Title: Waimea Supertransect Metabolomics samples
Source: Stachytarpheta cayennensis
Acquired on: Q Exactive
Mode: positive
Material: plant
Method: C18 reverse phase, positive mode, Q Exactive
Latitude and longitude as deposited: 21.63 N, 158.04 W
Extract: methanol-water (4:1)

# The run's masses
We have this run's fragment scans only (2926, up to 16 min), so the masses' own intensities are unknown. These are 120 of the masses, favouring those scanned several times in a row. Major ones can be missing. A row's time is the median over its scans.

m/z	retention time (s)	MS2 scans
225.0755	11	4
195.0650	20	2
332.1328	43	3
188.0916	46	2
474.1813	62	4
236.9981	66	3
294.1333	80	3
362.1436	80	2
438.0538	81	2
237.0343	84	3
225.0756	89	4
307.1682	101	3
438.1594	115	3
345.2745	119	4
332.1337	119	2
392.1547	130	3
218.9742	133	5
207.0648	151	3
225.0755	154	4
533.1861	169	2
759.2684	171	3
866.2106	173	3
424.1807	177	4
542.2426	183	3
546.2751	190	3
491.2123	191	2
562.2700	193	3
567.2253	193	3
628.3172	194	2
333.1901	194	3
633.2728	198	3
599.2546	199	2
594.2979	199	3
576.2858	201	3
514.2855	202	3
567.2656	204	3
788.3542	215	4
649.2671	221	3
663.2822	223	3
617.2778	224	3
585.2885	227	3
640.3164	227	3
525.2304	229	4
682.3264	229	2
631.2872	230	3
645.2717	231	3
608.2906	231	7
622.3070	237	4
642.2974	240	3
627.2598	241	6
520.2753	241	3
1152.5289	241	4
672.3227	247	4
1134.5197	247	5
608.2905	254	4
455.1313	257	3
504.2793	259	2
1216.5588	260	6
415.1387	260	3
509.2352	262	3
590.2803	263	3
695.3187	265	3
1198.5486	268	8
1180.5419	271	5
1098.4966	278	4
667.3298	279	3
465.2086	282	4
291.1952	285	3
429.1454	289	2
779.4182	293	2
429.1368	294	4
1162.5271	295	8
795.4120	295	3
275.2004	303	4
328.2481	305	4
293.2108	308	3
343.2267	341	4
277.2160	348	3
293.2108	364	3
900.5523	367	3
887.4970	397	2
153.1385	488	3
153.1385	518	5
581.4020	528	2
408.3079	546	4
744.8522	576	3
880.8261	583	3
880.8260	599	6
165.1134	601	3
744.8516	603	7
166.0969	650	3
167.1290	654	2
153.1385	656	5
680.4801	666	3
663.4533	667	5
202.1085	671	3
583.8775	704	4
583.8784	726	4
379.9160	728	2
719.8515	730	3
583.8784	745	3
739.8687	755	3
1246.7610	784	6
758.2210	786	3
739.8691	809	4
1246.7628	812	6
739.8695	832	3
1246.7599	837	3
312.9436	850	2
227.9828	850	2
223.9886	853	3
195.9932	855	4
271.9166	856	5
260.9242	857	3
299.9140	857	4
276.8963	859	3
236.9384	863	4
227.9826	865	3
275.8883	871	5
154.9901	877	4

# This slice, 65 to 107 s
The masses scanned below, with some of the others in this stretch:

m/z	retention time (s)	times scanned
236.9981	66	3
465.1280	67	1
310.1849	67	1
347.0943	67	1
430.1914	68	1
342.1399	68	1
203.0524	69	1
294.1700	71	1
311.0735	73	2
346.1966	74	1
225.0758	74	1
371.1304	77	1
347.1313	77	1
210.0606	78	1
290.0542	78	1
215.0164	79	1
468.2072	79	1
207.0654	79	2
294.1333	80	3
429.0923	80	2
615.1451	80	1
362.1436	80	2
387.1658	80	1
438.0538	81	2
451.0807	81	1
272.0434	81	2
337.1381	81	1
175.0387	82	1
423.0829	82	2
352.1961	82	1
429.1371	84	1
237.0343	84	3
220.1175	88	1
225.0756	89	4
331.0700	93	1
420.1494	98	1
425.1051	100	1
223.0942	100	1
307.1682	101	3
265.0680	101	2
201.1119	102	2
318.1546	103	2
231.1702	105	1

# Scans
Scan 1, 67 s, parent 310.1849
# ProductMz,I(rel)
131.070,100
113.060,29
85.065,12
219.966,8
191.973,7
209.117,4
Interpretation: [M+Na]+ of C12H25N5O3; a weak lead is isoleucylarginine, CCC(C)C(N)C(=O)NC(CCCN=C(N)N)C(=O)O or something close to it. Class: Carboxylic acids and derivatives. Another ion of the same compound would help confirm this.
Peak assignments:
  85.065 C5H9O+
  113.060 C6H9O2+ loss of C6H16N5NaO
  131.070 C6H11O3+ loss of C6H14N5Na

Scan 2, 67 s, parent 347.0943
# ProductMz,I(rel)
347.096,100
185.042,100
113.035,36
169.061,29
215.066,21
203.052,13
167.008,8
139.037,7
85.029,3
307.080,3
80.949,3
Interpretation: Tentative composition C12H20NaO10+.
Peak assignments:
  139.037 C5H8NaO3+
  185.042 C6H10NaO5+ loss of C6H10O5
  203.052 C6H12NaO6+ loss of C6H8O4
  347.096 C12H20NaO10+ (precursor)

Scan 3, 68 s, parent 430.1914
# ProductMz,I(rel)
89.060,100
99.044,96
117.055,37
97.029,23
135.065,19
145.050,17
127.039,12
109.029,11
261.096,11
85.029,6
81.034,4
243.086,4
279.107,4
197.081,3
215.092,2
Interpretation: Ranked ion formulas (unconfirmed): C16H32NO12+, score 0.84. Top candidate: [M+NH4]+ of C16H28O12. Under C16H32NO12+: fragments: 279.107 C11H19O8+, 145.050 C6H9O4+, 135.065 C5H11O4+, 127.039 C6H7O3+, 117.055 C5H9O3+, 109.029 C6H5O2+, 99.044 C5H7O2+, 97.029 C5H5O2+, 89.060 C4H9O2+, 85.029 C4H5O2+, 81.034 C5H5O+. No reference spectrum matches.

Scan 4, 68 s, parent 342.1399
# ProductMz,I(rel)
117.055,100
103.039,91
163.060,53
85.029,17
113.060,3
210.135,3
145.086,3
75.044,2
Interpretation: Fragments with one fitting formula: 117.055 C5H9O3+, 103.039 C4H7O3+, 85.029 C4H5O2+. Ranked ion formulas (unconfirmed): C13H28NO5S2+, score 0.16. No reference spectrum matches.

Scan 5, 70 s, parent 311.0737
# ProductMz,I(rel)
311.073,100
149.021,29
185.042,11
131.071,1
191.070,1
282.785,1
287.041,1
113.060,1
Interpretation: Likely formula C12H16O8 ([M+Na]+, ion C12H16NaO8+). Class: Organooxygen compounds.
Peak assignments:
  149.021 C6H6NaO3+ loss of C6H10O5
  185.042 C6H10NaO5+ loss of C6H6O3
  311.073 C12H16NaO8+ (precursor)
Possible structures for C12H16O8 [M+Na]+ (probability):
  Glucosylisomaltol, CC(=O)c1occc1OC1OC(CO)C(O)C(O)C1O, p=13%
  Cc1occc(=O)c1OC1OC(CO)C(O)C(O)C1O, p=8%
  something else, p=79%

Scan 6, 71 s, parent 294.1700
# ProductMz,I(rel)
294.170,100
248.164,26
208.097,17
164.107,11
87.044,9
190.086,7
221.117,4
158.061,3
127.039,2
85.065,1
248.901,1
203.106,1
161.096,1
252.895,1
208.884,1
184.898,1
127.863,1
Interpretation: Tentative composition C16H24NO4+.
Peak assignments:
  85.065 C5H9O+
  87.044 C4H7O2+
  127.039 C6H7O3+ loss of C10H17NO
  158.061 C10H8NO+
  164.107 C10H14NO+ loss of C6H10O3
  190.086 C11H12NO2+ loss of C5H12O2
  208.097 C11H14NO3+ loss of C5H10O
  221.117 C13H17O3+ loss of C3H7NO
  248.164 C15H22NO2+ loss of CH2O2
  294.170 C16H24NO4+ (precursor)

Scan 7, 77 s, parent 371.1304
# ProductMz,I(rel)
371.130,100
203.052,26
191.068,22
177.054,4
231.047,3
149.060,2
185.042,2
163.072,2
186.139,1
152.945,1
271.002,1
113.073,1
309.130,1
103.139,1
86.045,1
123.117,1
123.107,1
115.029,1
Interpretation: Likely formula C15H24O9 ([M+Na]+, ion C15H24NaO9+).
Peak assignments:
  149.060 C9H9O2+
  163.072 C8H12NaO2+
  177.054 C10H9O3+
  185.042 C6H10NaO5+ loss of C9H14O4
  191.068 C9H12NaO3+ loss of C6H12O6
  203.052 C6H12NaO6+ loss of C9H12O3
  231.047 C7H12NaO7+ loss of C8H12O2
  371.130 C15H24NaO9+ (precursor)
Possible structures for C15H24O9 [M+Na]+ (probability):
  Ajugol, CC1(O)CC(O)C2C=COC(OC3OC(CO)C(O)C(O)C3O)C21, p=26%
  OCC1=CCC2(O)CCOC(OC3OC(CO)C(O)C(O)C3O)C12, p=4%
  something else, p=70%

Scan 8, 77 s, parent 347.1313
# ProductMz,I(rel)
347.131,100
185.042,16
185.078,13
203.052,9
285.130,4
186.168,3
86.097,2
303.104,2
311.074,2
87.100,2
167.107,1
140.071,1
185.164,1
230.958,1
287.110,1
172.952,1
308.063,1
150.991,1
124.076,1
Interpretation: Precursor loses C6H10O5 to 185.078. Fragments with one fitting formula: 167.107 C10H15O2+, 140.071 C7H10NO2+, 124.076 C7H10NO+, 86.097 C5H12N+. Formula: undetermined. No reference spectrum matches.

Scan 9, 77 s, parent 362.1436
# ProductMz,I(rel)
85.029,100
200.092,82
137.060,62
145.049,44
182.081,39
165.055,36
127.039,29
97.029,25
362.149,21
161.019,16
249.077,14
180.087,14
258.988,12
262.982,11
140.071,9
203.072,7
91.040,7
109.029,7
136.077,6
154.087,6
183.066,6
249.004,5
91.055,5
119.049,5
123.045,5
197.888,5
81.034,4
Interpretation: Ion formula C15H24NO9+; adduct and structure open.
Peak assignments:
  81.034 C5H5O+
  85.029 C4H5O2+
  91.040 C3H7O3+
  91.055 C7H7+
  97.029 C5H5O2+
  109.029 C6H5O2+
  119.049 C8H7O+
  123.045 C7H7O2+
  127.039 C6H7O3+
  137.060 C8H9O2+
  145.049 C6H9O4+
  154.087 C8H12NO2+
  165.055 C9H9O3+ loss of C6H15NO6
  180.087 C6H14NO5+ loss of C9H10O4
  182.081 C9H12NO3+ loss of C6H12O6
  183.066 C9H11O4+ loss of C6H13NO5
  200.092 C9H14NO4+ loss of C6H10O5
  203.072 C12H11O3+
  249.077 C13H13O5+
  362.149 C15H24NO9+ (precursor)

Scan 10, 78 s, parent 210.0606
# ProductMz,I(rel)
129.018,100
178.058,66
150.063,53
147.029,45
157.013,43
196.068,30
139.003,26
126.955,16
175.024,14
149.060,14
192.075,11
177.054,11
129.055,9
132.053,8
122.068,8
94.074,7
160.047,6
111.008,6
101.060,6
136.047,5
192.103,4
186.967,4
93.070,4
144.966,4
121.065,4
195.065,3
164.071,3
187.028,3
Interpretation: [M+NH4]+ of C6H8O7; best candidate, uncertain: Citric acid, O=C(O)CC(O)(CC(=O)O)C(=O)O. Class: Carboxylic acids and derivatives.
Peak assignments:
  101.060 C5H9O2+ loss of CH3NO5
  111.008 C5H3O3+
  129.018 C5H5O4+
  147.029 C5H7O5+ loss of CH5NO2
  157.013 C6H5O5+ loss of 2 H2O + NH3
  175.024 C6H7O6+ loss of H2O + NH3
Possible structures for C6H8O7 [M+NH4]+ (probability):
  Citric acid, O=C(O)CC(O)(CC(=O)O)C(=O)O, p=64%
  2-(dioxiran-3-ylmethyl)-2-hydroxybutanedioic acid, O=C(O)CC(O)(CC1OO1)C(=O)O, p=11%
  2-[(3R)-3,5,5-trihydroxy-2-oxooxolan-3-yl]acetic acid, O=C(O)CC1(O)CC(O)(O)OC1=O, p=5%
  1-hydroxypropane-1,1,3-tricarboxylic acid, O=C(O)CCC(O)(C(=O)O)C(=O)O, p=3%
  something else, p=17%

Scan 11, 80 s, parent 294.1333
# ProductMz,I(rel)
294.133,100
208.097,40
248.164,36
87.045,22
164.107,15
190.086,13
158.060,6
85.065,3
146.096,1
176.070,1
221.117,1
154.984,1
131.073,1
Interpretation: Ion formula C15H20NO5+; adduct and structure open.
Peak assignments:
  85.065 C5H9O+
  87.045 C4H7O2+
  158.060 C10H8NO+ loss of C5H12O4
  164.107 C10H14NO+ loss of C5H6O4
  190.086 C11H12NO2+ loss of C4H8O3
  208.097 C11H14NO3+ loss of C4H6O2
  294.133 C15H20NO5+ (precursor)

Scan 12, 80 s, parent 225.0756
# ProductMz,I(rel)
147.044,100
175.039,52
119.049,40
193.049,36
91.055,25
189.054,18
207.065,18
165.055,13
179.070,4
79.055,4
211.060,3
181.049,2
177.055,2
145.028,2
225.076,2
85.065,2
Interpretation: Ion formula C11H13O5+; adduct and structure open.
Peak assignments:
  91.055 C7H7+ loss of C4H6O5
  119.049 C8H7O+ loss of C3H6O4
  147.044 C9H7O2+ loss of C2H6O3
  165.055 C9H9O3+ loss of C2H4O2
  175.039 C10H7O3+
  179.070 C10H11O3+ loss of CH2O2
  189.054 C11H9O3+ loss of 2 H2O
  193.049 C10H9O4+ loss of CH4O
  207.065 C11H11O4+ loss of H2O
  225.076 C11H13O5+ (precursor)

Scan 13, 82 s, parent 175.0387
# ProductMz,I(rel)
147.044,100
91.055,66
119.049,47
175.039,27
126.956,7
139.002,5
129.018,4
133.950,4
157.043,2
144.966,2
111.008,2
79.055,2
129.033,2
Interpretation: Ion formula C10H7O3+; adduct and structure open.
Peak assignments:
  91.055 C7H7+ loss of C3O3
  119.049 C8H7O+ loss of C2O2
  147.044 C9H7O2+ loss of CO
  175.039 C10H7O3+ (precursor)

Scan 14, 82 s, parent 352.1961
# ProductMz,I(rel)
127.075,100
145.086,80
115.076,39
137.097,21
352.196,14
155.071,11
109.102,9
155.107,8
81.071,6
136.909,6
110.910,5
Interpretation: C15H30NO8+ fits the precursor's mass; [M+NH4]+ of C15H26O8. Structure not assigned.
Peak assignments:
  81.071 C6H9+
  109.102 C8H13+
  115.076 C6H11O2+
  127.075 C7H11O2+
  137.097 C9H13O+
  145.086 C7H13O3+
  155.071 C8H11O3+
  155.107 C9H15O2+ loss of C6H15NO6
  352.196 C15H30NO8+ (precursor)

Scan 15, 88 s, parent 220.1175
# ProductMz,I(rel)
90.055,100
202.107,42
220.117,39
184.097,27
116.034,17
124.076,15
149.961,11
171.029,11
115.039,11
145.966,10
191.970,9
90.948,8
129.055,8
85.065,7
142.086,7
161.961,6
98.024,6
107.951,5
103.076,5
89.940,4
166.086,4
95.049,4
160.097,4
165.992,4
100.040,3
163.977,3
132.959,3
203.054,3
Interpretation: [M+H]+ of C9H17NO5. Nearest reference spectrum pantothenic acid, OC(=O)CCNC(=O)C(O)C(C)(C)CO; the fit is partial, so an isomer is as likely. Class: Organic oxygen compounds > Organooxygen compounds.
Peak assignments:
  85.065 C5H9O+ loss of C4H9NO4
  90.055 C3H8NO2+ loss of C6H10O3
  95.049 C6H7O+
  98.024 C4H4NO2+
  100.040 C4H6NO2+ loss of C5H12O3
  103.076 C5H11O2+ loss of C4H7NO3
  116.034 C4H6NO3+ loss of C5H12O2
  124.076 C7H10NO+
  142.086 C7H12NO2+ loss of C2H6O3
  160.097 C7H14NO3+ loss of C2H4O2
  166.086 C9H12NO2+ loss of 3 H2O
  184.097 C9H14NO3+ loss of 2 H2O
  202.107 C9H16NO4+ loss of H2O
  220.117 C9H18NO5+ (precursor)

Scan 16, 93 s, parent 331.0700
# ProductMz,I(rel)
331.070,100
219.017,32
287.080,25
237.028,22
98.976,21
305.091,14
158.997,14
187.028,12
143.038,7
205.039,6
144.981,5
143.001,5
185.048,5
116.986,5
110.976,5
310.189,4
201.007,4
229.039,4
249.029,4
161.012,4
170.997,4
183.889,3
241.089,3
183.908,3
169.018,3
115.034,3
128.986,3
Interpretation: Probably not a sample metabolite as such: calcium adduct ion, CaC12H19O8+.

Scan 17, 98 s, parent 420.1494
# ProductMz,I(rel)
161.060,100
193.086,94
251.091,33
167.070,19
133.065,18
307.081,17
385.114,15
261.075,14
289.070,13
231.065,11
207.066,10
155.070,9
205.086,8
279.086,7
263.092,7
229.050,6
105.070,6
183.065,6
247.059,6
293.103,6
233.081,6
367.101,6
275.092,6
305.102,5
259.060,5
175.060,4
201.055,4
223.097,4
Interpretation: Likely formula C17H22O11 ([M+NH4]+, ion C17H26NO11+).
Peak assignments:
  105.070 C8H9+
  133.065 C9H9O+
  155.070 C8H11O3+
  161.060 C10H9O2+
  167.070 C9H11O3+
  175.060 C7H11O5+
  183.065 C9H11O4+
  193.086 C11H13O3+
  201.055 C12H9O3+
  205.086 C12H13O3+
  207.066 C11H11O4+
  223.097 C12H15O4+ loss of C5H11NO7
  229.050 C13H9O4+
  231.065 C13H11O4+
  251.091 C13H15O5+ loss of C4H11NO6
  259.060 C14H11O5+
  261.075 C14H13O5+
  263.092 C14H15O5+
  275.092 C15H15O5+
  279.086 C14H15O6+
  289.070 C15H13O6+
  293.103 C15H17O6+
  305.102 C16H17O6+
  307.081 C15H15O7+
  385.114 C17H21O10+ loss of H2O + NH3

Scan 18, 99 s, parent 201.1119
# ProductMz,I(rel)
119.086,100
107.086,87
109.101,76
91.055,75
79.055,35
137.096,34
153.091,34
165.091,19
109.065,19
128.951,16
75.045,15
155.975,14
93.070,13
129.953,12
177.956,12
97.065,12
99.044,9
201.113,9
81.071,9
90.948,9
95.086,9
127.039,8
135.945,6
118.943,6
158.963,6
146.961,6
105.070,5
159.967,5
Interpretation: Ion formula C10H17O4+; adduct and structure open.
Peak assignments:
  75.045 C3H7O2+ loss of C7H10O2
  79.055 C6H7+ loss of C4H10O4
  81.071 C6H9+ loss of C4H8O4
  91.055 C7H7+
  93.070 C7H9+ loss of C3H8O4
  95.086 C7H11+ loss of C3H6O4
  97.065 C6H9O+ loss of C4H8O3
  99.044 C5H7O2+ loss of C5H10O2
  105.070 C8H9+
  107.086 C8H11+ loss of C2H6O4
  109.065 C7H9O+ loss of C3H8O3
  109.101 C8H13+ loss of C2H4O4
  119.086 C9H11+
  127.039 C6H7O3+ loss of C4H10O
  137.096 C9H13O+ loss of CH2O2 + H2O
  153.091 C9H13O2+ loss of CH4O2
  165.091 C10H13O2+ loss of 2 H2O
  201.113 C10H17O4+ (precursor)

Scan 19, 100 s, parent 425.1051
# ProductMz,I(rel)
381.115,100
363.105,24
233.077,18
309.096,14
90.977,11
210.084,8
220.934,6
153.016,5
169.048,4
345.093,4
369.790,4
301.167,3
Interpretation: Elutes with scan 17, and the two masses fit one molecule, C17H22O11, as [M+NH4]+ there and [M+Na]+ here. The ion is then C17H22NaO11+.
Peak assignments:
  153.016 C5H6NaO4+
  309.096 C13H18NaO7+ loss of C4H4O4
  363.105 C16H20NaO8+ loss of CH2O3
  381.115 C16H22NaO9+ loss of CO2

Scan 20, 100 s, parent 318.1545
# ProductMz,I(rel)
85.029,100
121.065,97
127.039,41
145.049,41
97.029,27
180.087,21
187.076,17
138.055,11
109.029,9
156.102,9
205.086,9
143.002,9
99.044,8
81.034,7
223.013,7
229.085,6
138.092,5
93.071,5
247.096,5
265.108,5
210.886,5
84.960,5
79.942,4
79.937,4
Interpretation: Ion formula C14H24NO7+; adduct and structure open.
Peak assignments:
  81.034 C5H5O+
  85.029 C4H5O2+
  93.071 C7H9+
  97.029 C5H5O2+
  99.044 C5H7O2+
  109.029 C6H5O2+
  121.065 C8H9O+ loss of C6H15NO6
  127.039 C6H7O3+ loss of C8H17NO4
  145.049 C6H9O4+ loss of C8H15NO3
  156.102 C8H14NO2+ loss of C6H10O5
  180.087 C6H14NO5+ loss of C8H10O2
  187.076 C12H11O2+
  205.086 C12H13O3+
  247.096 C14H15O4+
  265.108 C14H17O5+ loss of 2 H2O + NH3

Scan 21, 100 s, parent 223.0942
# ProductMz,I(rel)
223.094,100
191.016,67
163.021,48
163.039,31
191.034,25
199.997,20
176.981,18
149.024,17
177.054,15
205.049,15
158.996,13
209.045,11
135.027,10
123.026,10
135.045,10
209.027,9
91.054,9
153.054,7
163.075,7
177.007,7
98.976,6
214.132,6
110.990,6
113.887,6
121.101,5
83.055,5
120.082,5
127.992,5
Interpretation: Ion formula C10H16NaO4+; adduct and structure open. Another ion of the same compound would help confirm this. Much of the strong signal is not assigned to this ion.

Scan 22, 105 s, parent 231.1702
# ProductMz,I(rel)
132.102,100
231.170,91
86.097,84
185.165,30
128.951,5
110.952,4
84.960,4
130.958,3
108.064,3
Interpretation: Likely formula C11H22N2O3 ([M+H]+, ion C11H23N2O3+).
Peak assignments:
  86.097 C5H12N+ loss of C6H11NO3
  132.102 C6H14NO2+ loss of C5H9NO
  185.165 C10H21N2O+ loss of CH2O2
  231.170 C11H23N2O3+ (precursor)
Possible structures for C11H22N2O3 [M+H]+ (probability):
  Valylleucine, CC(C)CC(NC(=O)C(N)C(C)C)C(=O)O, p=25%
  ValylIsoleucine, CCC(C)C(NC(=O)C(N)C(C)C)C(=O)O, p=11%
  Leucylvaline, CC(C)CC(N)C(=O)NC(C(=O)O)C(C)C, p=4%
  something else, p=60%

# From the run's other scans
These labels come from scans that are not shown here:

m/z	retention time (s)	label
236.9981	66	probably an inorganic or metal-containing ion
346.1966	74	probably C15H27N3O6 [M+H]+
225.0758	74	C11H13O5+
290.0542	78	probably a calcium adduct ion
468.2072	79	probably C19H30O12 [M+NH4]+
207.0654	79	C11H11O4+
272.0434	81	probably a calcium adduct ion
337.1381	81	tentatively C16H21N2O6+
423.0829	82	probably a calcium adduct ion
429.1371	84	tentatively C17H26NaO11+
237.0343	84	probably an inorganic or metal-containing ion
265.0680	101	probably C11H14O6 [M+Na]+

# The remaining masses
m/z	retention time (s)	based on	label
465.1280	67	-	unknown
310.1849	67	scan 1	tentatively isoleucylarginine or an isomer, C12H25N5O3 [M+Na]+
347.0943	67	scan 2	tentatively C12H20NaO10+
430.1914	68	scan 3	unknown
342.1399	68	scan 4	unknown
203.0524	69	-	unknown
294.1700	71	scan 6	tentatively C16H24NO4+
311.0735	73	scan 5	probably C12H16O8 [M+Na]+
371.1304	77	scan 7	probably C15H24O9 [M+Na]+
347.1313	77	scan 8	unknown
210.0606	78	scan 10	tentatively Citric acid, C6H8O7 [M+NH4]+
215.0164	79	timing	probably [M+Na]+ of the molecule that gives 210.0606 (tentatively Citric acid)
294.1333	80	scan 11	C15H20NO5+
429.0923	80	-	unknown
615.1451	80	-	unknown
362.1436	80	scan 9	C15H24NO9+
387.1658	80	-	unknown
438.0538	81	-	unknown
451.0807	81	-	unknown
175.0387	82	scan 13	C10H7O3+
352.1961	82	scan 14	probably C15H26O8 [M+NH4]+
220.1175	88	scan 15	tentatively pantothenic acid or an isomer, C9H17NO5 [M+H]+
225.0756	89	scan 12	C11H13O5+
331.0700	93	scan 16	probably a calcium adduct ion
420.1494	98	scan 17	probably C17H22O11 [M+NH4]+
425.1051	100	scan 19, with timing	probably [M+Na]+ of the molecule that gives 420.1494 (C17H22O11)
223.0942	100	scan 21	probably C10H16NaO4+ (the spectrum may be mixed)
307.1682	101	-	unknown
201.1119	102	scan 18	C10H17O4+
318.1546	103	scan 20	C14H24NO7+
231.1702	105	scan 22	probably C11H22N2O3 [M+H]+

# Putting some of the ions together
- At 78 s, 2 masses probably come from one molecule, tentatively Citric acid (C6H8O7): 210.0606 [M+NH4]+ and 215.0164 [M+Na]+.
- At 98 s, 2 masses probably come from one molecule, C17H22O11: 420.1494 [M+NH4]+ and 425.1051 [M+Na]+.